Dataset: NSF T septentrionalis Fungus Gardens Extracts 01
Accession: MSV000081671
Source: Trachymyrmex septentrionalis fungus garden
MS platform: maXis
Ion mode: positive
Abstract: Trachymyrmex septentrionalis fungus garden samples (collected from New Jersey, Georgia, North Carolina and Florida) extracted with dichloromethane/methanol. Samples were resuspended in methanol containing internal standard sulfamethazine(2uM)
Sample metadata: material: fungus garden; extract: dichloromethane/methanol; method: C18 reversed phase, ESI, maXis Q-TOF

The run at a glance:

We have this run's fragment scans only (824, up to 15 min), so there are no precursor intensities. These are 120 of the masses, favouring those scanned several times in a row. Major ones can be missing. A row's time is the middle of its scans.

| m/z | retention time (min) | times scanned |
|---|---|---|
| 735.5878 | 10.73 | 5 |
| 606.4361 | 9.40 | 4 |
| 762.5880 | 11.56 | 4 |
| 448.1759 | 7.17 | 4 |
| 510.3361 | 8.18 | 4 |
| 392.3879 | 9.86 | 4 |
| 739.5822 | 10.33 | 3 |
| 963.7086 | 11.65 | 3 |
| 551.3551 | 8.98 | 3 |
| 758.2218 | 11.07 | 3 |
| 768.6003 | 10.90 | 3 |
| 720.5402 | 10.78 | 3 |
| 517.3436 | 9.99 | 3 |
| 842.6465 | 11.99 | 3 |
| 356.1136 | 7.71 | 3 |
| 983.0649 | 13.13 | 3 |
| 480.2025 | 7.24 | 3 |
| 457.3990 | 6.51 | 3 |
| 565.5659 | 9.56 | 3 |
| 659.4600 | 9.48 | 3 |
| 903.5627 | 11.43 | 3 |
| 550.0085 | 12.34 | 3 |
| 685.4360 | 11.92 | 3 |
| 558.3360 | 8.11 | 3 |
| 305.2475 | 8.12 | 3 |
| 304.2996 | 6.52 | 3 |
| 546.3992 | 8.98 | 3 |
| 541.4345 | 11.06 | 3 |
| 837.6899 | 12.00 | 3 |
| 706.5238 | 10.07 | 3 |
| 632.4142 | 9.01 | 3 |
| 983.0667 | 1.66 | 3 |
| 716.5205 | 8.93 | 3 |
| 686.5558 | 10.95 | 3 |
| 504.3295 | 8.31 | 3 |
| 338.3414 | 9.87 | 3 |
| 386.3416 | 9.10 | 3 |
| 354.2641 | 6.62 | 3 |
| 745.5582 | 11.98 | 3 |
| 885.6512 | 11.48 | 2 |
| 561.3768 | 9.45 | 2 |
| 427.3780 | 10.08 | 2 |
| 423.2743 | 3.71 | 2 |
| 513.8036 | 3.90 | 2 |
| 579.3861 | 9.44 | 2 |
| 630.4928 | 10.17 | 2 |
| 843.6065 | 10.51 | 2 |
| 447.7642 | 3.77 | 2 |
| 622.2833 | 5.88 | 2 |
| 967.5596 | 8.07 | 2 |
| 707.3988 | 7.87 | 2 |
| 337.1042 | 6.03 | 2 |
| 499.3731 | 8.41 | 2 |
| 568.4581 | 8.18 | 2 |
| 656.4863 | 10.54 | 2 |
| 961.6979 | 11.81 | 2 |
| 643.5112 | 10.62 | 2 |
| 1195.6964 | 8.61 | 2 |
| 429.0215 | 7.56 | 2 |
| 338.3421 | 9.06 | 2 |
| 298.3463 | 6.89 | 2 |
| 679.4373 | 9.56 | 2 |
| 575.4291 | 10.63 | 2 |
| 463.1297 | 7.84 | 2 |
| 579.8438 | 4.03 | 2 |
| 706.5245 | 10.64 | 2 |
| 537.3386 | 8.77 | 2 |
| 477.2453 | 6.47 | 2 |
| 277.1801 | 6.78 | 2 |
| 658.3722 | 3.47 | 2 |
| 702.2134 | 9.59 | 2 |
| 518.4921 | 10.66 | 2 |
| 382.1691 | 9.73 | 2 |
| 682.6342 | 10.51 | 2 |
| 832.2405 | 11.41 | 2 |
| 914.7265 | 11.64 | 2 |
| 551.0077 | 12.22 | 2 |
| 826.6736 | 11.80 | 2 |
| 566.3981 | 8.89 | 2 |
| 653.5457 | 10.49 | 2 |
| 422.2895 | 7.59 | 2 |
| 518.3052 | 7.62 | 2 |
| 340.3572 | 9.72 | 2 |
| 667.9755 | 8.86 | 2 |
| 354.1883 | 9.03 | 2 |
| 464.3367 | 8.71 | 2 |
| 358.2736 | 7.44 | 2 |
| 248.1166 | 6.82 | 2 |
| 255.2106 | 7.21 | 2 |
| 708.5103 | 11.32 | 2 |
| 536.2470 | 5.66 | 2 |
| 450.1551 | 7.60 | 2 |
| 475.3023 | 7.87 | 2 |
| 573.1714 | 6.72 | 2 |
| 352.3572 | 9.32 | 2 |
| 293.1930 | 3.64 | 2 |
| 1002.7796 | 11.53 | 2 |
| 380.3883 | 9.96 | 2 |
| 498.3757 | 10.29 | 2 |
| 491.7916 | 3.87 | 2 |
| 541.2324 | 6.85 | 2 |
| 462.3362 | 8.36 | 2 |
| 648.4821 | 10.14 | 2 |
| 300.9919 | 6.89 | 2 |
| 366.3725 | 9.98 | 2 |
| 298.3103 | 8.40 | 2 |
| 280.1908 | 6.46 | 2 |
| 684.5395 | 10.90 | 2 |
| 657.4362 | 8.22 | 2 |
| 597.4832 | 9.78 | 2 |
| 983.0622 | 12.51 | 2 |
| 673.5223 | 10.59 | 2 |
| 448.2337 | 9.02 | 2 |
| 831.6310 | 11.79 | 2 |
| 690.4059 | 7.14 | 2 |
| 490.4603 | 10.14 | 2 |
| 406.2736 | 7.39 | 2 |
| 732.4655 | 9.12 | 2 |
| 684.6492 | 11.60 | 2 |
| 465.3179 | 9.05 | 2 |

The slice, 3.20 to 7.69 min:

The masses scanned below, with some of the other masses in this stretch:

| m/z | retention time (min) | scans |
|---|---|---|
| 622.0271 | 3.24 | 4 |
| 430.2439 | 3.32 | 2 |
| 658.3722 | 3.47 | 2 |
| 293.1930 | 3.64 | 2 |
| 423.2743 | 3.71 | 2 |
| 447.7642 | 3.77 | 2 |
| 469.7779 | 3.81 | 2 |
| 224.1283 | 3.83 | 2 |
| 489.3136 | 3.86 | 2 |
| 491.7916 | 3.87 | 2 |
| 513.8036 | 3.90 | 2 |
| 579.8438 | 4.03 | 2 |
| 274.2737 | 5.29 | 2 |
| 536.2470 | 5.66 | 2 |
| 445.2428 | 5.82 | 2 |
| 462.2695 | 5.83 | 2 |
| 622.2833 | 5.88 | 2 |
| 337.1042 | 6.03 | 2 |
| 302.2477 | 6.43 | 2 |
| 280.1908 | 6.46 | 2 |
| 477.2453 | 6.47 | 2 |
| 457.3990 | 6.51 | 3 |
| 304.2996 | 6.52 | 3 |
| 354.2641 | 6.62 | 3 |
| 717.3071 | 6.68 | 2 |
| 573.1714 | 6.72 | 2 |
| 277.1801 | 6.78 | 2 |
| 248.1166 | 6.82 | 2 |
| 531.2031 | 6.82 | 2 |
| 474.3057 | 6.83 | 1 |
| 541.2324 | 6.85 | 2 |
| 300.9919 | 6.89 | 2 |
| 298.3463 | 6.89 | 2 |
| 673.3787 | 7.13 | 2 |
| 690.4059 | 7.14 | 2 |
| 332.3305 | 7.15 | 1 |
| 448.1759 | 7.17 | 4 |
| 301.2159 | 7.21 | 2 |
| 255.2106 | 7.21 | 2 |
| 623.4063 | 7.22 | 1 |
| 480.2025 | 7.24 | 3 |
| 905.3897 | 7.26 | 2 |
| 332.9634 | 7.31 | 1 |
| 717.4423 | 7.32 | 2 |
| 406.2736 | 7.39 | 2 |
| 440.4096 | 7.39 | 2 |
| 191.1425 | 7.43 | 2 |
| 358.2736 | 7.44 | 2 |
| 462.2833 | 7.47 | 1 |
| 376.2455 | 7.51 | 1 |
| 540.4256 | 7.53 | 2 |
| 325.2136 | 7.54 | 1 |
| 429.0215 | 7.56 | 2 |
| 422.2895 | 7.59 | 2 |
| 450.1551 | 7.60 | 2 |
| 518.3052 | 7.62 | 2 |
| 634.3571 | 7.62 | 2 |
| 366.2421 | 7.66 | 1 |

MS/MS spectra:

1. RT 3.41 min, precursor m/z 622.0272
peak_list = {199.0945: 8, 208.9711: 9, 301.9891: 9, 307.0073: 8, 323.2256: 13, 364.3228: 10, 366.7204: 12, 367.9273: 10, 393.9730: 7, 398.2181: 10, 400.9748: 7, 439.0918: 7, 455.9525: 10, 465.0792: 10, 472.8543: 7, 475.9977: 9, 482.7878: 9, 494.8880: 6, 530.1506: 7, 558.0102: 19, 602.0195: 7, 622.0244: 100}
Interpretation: Neutral losses: HF to 602.0195, CH2O2 + H2O to 558.0102.

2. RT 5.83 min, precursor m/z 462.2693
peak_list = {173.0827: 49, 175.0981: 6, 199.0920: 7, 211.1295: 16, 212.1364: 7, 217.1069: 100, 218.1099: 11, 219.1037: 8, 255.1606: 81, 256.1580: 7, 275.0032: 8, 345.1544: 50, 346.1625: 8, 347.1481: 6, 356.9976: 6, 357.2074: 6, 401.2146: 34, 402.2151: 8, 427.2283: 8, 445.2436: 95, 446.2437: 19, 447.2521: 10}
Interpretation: Ion formula C22H40NO9+; adduct and structure open. Class: Carboxylic acids and derivatives.
Assigned peaks: 445.2436: C22H37O9+ (NH3 lost); 345.1544: C16H25O8+ (C6H15NO lost); 217.1069: C10H17O5+; 173.0827: C11H11NO+•

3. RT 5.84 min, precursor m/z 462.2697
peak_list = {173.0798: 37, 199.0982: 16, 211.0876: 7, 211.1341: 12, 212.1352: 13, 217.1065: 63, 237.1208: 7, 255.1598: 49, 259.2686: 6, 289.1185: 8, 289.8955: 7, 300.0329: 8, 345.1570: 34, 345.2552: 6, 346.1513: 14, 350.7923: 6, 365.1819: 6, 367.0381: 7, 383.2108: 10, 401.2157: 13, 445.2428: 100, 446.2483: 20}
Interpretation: Likely formula C22H36O9 ([M+NH4]+, ion C22H40NO9+). Class: Carboxylic acids and derivatives.
Assigned peaks: 445.2428: C22H37O9+ (NH3 lost); 401.2157: C20H33O8+ (C2H7NO lost); 365.1819: C16H29O9+ (C6H11N lost); 255.1598: C14H23O4+; 217.1065: C10H17O5+; 199.0982: C13H13NO+•; 173.0798: C8H13O4+

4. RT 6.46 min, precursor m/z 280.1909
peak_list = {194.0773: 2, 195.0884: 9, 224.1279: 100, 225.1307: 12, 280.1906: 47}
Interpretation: Likely formula C16H25NO3 ([M+H]+, ion C16H26NO3+).
Assigned peaks: 280.1906: precursor; 224.1279: C12H18NO3+ (C4H8 lost)

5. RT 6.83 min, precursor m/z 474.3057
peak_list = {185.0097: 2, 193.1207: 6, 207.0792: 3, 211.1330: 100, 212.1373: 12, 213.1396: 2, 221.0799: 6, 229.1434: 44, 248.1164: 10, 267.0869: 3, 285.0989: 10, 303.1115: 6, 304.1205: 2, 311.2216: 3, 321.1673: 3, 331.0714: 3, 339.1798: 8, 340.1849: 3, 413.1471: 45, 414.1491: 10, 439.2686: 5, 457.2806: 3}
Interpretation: Likely formula C24H40O8 ([M+NH4]+, ion C24H44NO8+).
Assigned peaks: 439.2686: C24H39O7+ (H2O + NH3 lost); 229.1434: C12H21O4+; 221.0799: C12H13O4+; 211.1330: C12H19O3+

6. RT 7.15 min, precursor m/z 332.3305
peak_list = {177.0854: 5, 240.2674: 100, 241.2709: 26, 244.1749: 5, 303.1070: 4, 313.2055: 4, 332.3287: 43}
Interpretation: Benzyl-dimethyl-tetradecylammonium, CCCCCCCCCCCCCC[N+](C)(C)Cc1ccccc1 or a close isomer (C23H42N, [M]+).
Assigned peaks: 332.3287: precursor; 240.2674: C16H34N+ (C7H8 lost)

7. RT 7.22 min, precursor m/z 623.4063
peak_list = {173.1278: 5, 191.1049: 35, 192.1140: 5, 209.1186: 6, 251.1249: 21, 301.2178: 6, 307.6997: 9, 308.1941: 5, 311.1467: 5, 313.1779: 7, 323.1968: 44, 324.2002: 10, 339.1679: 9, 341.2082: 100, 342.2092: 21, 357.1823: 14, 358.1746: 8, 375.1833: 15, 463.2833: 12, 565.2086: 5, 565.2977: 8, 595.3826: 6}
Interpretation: Ion formula C40H56NaO4+; adduct and structure open. This scan alone may not settle the call.
Assigned peaks: 357.1823: C23H26NaO2+; 341.2082: C20H30NaO3+; 323.1968: C20H28NaO2+; 313.1779: C18H26NaO3+; 251.1249: C12H20NaO4+; 191.1049: C10H16NaO2+

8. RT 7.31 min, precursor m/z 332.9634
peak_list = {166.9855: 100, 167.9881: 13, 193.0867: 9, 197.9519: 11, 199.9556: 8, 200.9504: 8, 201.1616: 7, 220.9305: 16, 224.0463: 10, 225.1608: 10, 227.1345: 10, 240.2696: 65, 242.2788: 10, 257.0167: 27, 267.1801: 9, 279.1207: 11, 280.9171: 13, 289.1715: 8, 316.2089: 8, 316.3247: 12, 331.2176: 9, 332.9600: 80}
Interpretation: Likely inorganic or metal-containing ion. This scan alone may not settle the call.

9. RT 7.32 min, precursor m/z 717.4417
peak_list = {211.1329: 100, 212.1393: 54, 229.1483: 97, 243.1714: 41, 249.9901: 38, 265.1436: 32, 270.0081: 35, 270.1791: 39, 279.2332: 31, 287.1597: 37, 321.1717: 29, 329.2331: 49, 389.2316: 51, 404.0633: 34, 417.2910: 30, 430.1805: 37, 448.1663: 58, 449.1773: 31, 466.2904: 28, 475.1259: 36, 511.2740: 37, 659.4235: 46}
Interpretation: Best ion formula, uncertain: C37H65O13+. This scan alone may not settle the call. Some main peaks are unassigned, so the spectrum may be mixed.

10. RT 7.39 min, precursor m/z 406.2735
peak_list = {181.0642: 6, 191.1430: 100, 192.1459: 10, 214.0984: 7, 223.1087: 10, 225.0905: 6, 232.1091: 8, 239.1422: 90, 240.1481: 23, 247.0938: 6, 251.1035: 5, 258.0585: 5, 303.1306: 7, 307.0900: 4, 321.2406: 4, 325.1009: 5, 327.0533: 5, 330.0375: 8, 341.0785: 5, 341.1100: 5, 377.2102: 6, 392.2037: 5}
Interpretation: Best ion formula, uncertain: C27H36NO2+. This scan alone may not settle the call.
Assigned peaks: 239.1422: C17H19O+ (C10H17NO lost); 225.0905: C15H13O2+ (C12H23N lost); 191.1430: C13H19O+; 181.0642: C13H9O+

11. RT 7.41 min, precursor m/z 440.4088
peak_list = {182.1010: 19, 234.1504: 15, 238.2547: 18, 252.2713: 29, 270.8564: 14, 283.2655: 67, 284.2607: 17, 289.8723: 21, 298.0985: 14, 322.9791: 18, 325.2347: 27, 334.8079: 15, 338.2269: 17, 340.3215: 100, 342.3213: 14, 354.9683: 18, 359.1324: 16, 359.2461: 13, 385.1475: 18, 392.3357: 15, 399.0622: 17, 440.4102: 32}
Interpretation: Best ion formula, uncertain: C27H54NO3+. Some main peaks are unassigned, so the spectrum may be mixed.

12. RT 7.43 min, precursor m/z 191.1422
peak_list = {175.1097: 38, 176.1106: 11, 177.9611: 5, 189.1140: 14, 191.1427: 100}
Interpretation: Ion formula C13H19O+; adduct and structure open. This scan alone may not settle the call.

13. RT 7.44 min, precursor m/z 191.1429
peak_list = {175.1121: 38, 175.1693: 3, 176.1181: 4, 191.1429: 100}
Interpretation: Ion formula C13H19O+; adduct and structure open.
Assigned peaks: 191.1429: precursor; 175.1121: C12H15O+ (CH4 lost)

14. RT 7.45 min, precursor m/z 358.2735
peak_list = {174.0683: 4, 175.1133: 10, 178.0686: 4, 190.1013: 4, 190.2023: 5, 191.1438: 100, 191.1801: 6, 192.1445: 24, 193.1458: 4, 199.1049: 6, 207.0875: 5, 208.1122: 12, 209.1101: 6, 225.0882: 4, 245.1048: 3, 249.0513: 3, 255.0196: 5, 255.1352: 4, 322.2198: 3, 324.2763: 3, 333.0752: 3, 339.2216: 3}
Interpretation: Best ion formula, uncertain: C23H36NO2+. This scan alone may not settle the call.
Assigned peaks: 191.1801: C14H23+ (C9H13NO2 lost); 191.1438: C13H19O+ (C10H17NO lost)

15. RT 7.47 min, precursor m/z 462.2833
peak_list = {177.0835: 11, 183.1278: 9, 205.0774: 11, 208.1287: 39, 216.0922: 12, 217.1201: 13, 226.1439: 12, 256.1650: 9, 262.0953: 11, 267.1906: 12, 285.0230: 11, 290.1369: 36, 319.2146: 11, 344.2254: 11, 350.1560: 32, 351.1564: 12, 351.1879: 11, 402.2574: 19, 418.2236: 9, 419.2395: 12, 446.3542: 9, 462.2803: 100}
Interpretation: Best ion formula, uncertain: C24H41NNaO6+. This scan alone may not settle the call.

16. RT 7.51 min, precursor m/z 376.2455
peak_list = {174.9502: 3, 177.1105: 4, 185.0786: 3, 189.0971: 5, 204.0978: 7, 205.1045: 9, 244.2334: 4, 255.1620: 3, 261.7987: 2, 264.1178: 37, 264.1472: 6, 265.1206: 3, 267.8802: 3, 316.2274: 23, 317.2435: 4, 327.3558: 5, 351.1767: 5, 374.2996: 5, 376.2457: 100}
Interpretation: Best ion formula, uncertain: C20H35NNaO4+. This scan alone may not settle the call.

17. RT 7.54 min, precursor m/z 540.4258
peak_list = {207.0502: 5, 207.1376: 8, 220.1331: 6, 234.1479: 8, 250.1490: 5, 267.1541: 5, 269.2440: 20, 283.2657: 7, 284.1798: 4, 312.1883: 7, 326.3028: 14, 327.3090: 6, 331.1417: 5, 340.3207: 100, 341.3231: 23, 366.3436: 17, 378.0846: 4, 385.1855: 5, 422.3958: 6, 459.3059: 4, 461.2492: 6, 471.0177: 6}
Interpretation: Best ion formula, uncertain: C31H58NO6+.
Assigned peaks: 340.3207: C21H42NO2+; 234.1479: C14H20NO2+; 220.1331: C13H18NO2+; 207.1376: C13H19O2+

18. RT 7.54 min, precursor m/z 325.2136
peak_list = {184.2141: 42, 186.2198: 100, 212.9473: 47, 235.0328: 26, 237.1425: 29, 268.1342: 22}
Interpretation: Best ion formula, uncertain: C20H30NaO2+. This ion alone may not settle the call. Some main peaks are unassigned, so the spectrum may be mixed.

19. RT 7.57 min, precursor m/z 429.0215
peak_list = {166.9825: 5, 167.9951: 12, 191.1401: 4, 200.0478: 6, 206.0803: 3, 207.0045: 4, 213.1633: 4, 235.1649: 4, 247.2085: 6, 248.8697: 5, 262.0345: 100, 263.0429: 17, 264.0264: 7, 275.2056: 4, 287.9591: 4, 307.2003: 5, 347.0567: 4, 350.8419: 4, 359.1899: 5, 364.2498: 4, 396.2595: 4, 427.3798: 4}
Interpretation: Formula candidates: C10H15N4O11P2+, score 0.14.

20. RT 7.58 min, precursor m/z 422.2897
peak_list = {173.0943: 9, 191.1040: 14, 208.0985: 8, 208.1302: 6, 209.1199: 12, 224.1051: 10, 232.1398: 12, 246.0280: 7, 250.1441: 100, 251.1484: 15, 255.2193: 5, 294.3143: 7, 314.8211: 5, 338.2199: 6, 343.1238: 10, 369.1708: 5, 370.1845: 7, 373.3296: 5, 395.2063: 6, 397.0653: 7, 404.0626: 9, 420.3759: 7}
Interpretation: Best ion formula, uncertain: C24H40NO5+.
Assigned peaks: 250.1441: C14H20NO3+ (C10H20O2 lost); 224.1051: C12H16O4+•; 209.1199: C15H15N+•

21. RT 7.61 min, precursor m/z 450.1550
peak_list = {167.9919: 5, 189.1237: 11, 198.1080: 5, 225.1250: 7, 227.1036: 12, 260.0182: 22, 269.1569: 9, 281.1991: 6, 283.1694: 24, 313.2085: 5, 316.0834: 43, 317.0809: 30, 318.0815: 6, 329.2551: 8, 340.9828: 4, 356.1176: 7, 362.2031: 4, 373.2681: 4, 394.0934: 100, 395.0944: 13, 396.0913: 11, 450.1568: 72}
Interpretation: Best ion formula, uncertain: C26H28NO2S2+.
Assigned peaks: 450.1568: precursor; 394.0934: C22H20NO2S2+ (C4H8 lost); 316.0834: C17H18NOS2+ (C9H10O lost); 283.1694: C19H23O2+ (C7H5NS2 lost)

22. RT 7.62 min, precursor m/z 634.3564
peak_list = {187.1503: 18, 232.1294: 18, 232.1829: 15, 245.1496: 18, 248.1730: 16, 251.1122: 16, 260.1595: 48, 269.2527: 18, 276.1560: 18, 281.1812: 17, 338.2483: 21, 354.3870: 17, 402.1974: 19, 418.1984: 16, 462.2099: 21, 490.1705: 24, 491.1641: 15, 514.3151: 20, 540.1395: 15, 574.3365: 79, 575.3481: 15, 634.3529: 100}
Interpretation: Best ion formula, uncertain: C30H48N7O8+. This spectrum alone may not be enough to confirm it.
Assigned peaks: 634.3529: precursor; 574.3365: C28H44N7O6+ (C2H4O2 lost); 402.1974: C16H28N5O7+; 338.2483: C23H32NO+; 281.1812: C10H25N4O5+; 260.1595: C11H22N3O4+; 251.1122: C10H19O7+; 232.1829: C16H24O+•

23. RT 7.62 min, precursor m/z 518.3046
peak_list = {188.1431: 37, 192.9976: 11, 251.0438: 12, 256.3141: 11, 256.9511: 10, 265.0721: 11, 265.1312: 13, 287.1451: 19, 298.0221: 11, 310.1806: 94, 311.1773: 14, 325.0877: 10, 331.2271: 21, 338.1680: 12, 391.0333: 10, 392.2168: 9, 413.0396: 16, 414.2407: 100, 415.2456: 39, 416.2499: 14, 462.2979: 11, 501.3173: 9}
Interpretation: Formula candidates: C28H44N3O4S+, score 0.24.

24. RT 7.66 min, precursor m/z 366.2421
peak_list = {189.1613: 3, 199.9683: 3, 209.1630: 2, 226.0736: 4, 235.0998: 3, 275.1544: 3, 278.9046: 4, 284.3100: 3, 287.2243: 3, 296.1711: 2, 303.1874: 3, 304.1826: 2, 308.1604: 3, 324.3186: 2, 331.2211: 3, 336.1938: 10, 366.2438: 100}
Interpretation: Best ion formula, uncertain: C24H32NO2+. This ion alone may not settle the call.

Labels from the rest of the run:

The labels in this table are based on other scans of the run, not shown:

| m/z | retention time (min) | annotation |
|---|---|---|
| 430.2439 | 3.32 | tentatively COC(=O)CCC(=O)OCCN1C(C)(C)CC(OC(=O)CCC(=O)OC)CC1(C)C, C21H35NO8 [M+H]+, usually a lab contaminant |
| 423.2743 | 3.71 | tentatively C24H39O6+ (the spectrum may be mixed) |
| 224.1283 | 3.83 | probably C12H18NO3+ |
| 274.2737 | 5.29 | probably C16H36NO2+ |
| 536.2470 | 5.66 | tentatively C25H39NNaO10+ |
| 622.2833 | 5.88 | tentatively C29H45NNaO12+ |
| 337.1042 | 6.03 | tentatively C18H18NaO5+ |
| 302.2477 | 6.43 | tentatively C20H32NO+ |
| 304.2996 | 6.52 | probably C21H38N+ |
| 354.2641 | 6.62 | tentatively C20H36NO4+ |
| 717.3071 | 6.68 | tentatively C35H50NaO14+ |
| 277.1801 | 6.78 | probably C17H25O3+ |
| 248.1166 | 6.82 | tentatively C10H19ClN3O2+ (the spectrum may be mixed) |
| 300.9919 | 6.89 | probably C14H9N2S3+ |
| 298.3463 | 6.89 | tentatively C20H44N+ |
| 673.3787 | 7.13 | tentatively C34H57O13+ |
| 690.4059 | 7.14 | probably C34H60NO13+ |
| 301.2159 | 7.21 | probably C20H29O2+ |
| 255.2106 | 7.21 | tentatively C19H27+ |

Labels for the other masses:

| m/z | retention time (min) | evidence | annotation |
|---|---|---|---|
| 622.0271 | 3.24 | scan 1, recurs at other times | unknown (perhaps background, or a peak's tail) |
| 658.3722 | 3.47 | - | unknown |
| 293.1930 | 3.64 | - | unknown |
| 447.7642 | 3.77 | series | probably a PEG-type polymer or detergent, one of a series 44.026 Da apart in neutral mass |
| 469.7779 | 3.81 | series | probably a PEG-type polymer or detergent, one of a series 44.026 Da apart in neutral mass |
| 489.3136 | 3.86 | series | probably a PEG-type polymer or detergent, one of a series 44.026 Da apart in neutral mass |
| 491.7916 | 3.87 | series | probably a PEG-type polymer or detergent, one of a series 44.026 Da apart in neutral mass |
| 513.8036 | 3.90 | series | probably a PEG-type polymer or detergent, one of a series 44.026 Da apart in neutral mass |
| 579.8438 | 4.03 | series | probably a PEG-type polymer or detergent, one of a series 44.026 Da apart in neutral mass |
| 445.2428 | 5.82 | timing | probably [M+H]+ of the molecule that gives 462.2695 (C22H36O9) |
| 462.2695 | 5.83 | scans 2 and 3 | probably C22H36O9 [M+NH4]+ |
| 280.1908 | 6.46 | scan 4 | probably C16H25NO3 [M+H]+ |
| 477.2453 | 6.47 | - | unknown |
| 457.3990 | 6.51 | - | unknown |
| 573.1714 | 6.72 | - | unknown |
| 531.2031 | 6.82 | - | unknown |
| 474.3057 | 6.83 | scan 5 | probably C24H40O8 [M+NH4]+ |
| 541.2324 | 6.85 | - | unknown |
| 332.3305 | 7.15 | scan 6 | Benzyl-dimethyl-tetradecylammonium or an isomer, C23H42N [M]+, usually a lab contaminant |
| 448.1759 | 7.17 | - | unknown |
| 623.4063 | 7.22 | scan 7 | probably C40H56NaO4+ |
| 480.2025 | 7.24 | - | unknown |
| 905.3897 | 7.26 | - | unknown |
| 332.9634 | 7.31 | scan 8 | probably an inorganic or metal-containing ion |
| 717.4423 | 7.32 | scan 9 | tentatively C37H65O13+ (the spectrum may be mixed) |
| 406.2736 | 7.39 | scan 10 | tentatively C27H36NO2+ |
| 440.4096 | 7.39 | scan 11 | tentatively C27H54NO3+ (the spectrum may be mixed) |
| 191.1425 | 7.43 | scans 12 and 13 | probably C13H19O+ |
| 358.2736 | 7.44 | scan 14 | tentatively C23H36NO2+ |
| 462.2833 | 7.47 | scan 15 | tentatively C24H41NNaO6+ |
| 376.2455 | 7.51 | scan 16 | tentatively C20H35NNaO4+ |
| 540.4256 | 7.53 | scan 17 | tentatively C31H58NO6+ |
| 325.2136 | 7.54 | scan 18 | tentatively C20H30NaO2+ (the spectrum may be mixed) |
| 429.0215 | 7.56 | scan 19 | unknown |
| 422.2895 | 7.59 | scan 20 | tentatively C24H40NO5+ |
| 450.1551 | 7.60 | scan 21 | tentatively C26H28NO2S2+ |
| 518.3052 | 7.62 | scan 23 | unknown |
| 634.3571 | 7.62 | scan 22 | tentatively C30H48N7O8+ |
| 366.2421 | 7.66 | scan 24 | tentatively C24H32NO2+ |

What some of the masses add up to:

- At 5.83 min, 2 masses probably come from one molecule, C22H36O9: 462.2695 [M+NH4]+ and 445.2428 [M+H]+.